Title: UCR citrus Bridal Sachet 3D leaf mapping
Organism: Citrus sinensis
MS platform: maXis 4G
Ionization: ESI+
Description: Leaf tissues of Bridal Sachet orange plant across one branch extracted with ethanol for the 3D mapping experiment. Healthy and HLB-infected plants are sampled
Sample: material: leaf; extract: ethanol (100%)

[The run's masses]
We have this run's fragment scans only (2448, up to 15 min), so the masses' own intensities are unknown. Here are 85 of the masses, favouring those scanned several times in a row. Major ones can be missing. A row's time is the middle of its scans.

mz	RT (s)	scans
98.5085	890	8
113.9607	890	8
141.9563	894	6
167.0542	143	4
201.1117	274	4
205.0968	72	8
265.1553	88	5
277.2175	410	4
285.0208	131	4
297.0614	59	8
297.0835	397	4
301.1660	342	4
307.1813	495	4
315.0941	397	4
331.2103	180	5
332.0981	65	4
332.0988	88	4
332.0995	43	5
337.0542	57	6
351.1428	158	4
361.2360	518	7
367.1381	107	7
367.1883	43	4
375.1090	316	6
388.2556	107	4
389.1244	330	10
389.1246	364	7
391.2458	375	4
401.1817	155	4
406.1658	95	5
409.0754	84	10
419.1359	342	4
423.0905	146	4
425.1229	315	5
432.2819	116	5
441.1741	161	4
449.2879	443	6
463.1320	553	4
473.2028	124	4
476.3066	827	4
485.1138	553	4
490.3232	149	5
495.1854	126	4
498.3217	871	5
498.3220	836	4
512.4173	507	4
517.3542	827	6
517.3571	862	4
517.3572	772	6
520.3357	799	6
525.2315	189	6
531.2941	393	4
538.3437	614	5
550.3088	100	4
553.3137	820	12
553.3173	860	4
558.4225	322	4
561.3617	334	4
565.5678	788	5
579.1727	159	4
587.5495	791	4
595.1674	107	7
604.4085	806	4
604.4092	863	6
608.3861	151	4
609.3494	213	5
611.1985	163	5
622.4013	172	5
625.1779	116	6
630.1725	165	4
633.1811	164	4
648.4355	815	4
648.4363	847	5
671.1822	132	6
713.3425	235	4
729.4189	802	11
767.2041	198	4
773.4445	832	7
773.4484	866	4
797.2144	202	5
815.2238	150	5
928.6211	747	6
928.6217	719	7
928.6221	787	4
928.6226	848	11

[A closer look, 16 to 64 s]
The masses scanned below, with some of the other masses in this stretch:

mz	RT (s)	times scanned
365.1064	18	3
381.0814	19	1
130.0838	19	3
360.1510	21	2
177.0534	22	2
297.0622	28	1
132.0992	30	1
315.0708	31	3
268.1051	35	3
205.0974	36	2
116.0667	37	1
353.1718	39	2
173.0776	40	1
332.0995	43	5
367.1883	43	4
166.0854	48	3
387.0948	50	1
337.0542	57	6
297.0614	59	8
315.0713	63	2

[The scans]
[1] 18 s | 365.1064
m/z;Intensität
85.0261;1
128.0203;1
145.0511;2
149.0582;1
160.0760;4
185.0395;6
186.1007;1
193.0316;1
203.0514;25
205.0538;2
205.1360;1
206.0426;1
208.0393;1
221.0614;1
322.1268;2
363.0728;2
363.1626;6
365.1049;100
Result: Ion C12H22NaO11+, likely [M+Na]+ of C12H22O11; structure open. Estimated probability 0.81.
Peaks: 85.0261 C2H6NaO2+ | 149.0582 C9H9O2+ | 193.0316 C4H10NaO7+ | 203.0514 C6H12NaO6+ | 221.0614 C6H14NaO7+ | 365.1049 precursor

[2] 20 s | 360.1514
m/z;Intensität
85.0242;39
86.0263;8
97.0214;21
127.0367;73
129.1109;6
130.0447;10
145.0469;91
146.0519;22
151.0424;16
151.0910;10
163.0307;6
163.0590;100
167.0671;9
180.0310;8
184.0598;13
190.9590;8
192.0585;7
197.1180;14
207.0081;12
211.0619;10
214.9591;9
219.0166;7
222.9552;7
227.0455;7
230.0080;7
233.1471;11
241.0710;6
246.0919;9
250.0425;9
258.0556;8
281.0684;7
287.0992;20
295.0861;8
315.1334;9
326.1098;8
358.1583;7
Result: Comes out with scan 1, and together they fit one molecule, C12H22O11, as [M+Na]+ there and [M+NH4]+ here. So this ion is probably C12H26NO11+.

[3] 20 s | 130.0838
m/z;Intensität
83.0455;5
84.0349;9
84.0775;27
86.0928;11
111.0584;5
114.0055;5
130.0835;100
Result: Mass differences fit CO2 to 86.0928, CH2O2 to 84.0775. No formula scored well. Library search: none.

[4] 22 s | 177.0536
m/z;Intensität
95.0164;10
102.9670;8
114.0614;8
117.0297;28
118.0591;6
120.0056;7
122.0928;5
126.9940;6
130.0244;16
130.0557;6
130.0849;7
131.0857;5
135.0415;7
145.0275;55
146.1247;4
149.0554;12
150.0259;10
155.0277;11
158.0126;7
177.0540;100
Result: Mass differences fit CH4O to 145.0275, C2H2O to 135.0415. No formula scored well. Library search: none.

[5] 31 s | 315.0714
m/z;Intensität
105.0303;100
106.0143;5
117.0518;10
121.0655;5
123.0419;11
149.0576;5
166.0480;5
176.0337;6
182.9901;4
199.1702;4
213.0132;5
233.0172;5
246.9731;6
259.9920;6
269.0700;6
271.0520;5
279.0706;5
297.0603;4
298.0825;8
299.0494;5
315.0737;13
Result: Best ion formula, uncertain: C13H15O9+. This ion alone may not settle the call. Much of the strong signal is not assigned to this ion.

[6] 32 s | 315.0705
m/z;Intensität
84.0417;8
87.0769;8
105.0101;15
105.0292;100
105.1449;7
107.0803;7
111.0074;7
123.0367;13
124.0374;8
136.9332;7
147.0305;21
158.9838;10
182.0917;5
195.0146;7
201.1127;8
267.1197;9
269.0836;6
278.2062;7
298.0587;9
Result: By mass alone: 111.0074 C5H3O3+, 107.0803 C3H11N2O2+. No formula scored well. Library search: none.

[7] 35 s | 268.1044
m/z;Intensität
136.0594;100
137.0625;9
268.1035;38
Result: Likely Adenosine, Nc1ncnc2c1ncn2C1OC(CO)C(O)C1O (C10H13N5O4, [M+H]+). Estimated probability 0.89.
Peaks: 136.0594 C4H10NO4+ | 268.1035 precursor
Possible structures for C10H13N5O4 [M+H]+ (probability): Adenosine, Nc1ncnc2c1ncn2C1OC(CO)C(O)C1O: 89% | something else: 11%

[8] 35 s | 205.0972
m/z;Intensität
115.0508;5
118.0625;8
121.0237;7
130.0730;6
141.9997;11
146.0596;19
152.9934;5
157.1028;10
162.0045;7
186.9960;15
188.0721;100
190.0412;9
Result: Ion C11H13N2O2+, likely [M+H]+ of C11H12N2O2; structure open.

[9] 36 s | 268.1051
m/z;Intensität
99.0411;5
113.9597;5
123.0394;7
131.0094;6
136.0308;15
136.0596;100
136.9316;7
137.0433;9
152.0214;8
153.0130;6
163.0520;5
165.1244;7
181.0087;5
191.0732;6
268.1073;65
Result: No formula scored well. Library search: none.

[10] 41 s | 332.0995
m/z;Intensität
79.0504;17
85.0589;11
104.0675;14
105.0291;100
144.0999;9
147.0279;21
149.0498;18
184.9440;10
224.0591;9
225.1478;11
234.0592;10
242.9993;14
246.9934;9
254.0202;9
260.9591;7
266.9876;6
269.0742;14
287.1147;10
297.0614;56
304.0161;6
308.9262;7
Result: Best ion formula, uncertain: C13H18NO9+. A better scan would help confirm this. Much of the strong signal is not assigned to this ion.

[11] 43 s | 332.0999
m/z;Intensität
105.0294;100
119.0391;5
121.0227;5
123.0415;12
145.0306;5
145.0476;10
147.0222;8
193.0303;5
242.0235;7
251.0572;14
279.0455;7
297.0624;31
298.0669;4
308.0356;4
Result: Best ion formula, uncertain: C13H18NO9+. A better scan would help confirm this. Much of the strong signal is not assigned to this ion.

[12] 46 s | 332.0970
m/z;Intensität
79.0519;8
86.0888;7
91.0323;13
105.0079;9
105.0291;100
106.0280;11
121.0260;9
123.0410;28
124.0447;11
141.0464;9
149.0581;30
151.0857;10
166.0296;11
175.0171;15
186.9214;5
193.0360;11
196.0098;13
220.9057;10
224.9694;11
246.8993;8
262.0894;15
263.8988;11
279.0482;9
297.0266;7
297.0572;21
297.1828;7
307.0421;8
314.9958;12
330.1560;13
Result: Best ion formula, uncertain: C13H18NO9+. A better scan would help confirm this. Much of the strong signal is not assigned to this ion.

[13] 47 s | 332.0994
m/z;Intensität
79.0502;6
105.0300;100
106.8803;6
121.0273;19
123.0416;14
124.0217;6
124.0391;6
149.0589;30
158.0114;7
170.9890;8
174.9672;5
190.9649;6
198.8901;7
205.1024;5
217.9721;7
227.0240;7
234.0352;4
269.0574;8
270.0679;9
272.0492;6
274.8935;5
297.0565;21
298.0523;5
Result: Composition C13H18NO9+; not identified further. A better scan would help confirm this. Much of the strong signal is not assigned to this ion.

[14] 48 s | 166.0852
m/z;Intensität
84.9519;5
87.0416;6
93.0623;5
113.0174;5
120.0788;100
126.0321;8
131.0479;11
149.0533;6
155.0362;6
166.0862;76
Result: Mass differences fit H2O + NH3 to 131.0479, CH2O2 to 120.0788. No formula scored well. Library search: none.

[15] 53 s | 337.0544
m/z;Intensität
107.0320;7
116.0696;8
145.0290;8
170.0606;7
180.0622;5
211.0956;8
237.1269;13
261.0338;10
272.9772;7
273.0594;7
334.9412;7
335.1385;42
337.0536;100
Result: Best ion formula, uncertain: C13H14NaO9+. This ion alone may not settle the call.

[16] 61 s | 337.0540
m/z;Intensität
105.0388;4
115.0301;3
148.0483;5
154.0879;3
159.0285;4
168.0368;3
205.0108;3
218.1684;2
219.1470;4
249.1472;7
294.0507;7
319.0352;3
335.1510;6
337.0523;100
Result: Composition C13H14NaO9+; not identified further. This ion alone may not settle the call.

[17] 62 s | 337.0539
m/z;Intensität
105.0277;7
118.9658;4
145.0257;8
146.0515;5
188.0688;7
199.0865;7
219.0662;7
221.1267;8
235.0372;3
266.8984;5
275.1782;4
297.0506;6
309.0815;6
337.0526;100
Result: Composition C13H14NaO9+; not identified further. This ion alone may not settle the call.

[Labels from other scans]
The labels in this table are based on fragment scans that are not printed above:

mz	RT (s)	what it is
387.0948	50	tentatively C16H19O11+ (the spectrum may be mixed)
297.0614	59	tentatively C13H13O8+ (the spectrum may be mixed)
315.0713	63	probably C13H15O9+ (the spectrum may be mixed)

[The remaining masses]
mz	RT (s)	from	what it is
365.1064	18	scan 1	probably C12H22O11 [M+Na]+
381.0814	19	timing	probably [M+K]+ of the molecule that gives 365.1064 (C12H22O11)
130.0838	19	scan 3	no label
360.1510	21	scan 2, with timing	probably [M+NH4]+ of the molecule that gives 365.1064 (C12H22O11)
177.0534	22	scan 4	no label
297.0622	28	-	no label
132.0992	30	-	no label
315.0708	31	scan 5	tentatively C13H15O9+ (the spectrum may be mixed)
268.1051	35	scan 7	likely Adenosine, C10H13N5O4 [M+H]+
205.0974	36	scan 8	probably C11H12N2O2 [M+H]+
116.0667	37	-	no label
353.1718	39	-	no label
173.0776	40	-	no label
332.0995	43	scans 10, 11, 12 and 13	tentatively C13H18NO9+ (the spectrum may be mixed)
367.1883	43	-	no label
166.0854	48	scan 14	no label
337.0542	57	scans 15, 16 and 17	tentatively C13H14NaO9+

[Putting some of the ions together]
- At 18 s, 3 masses probably come from one molecule, C12H22O11: 365.1064 [M+Na]+, 360.1510 [M+NH4]+ and 381.0814 [M+K]+.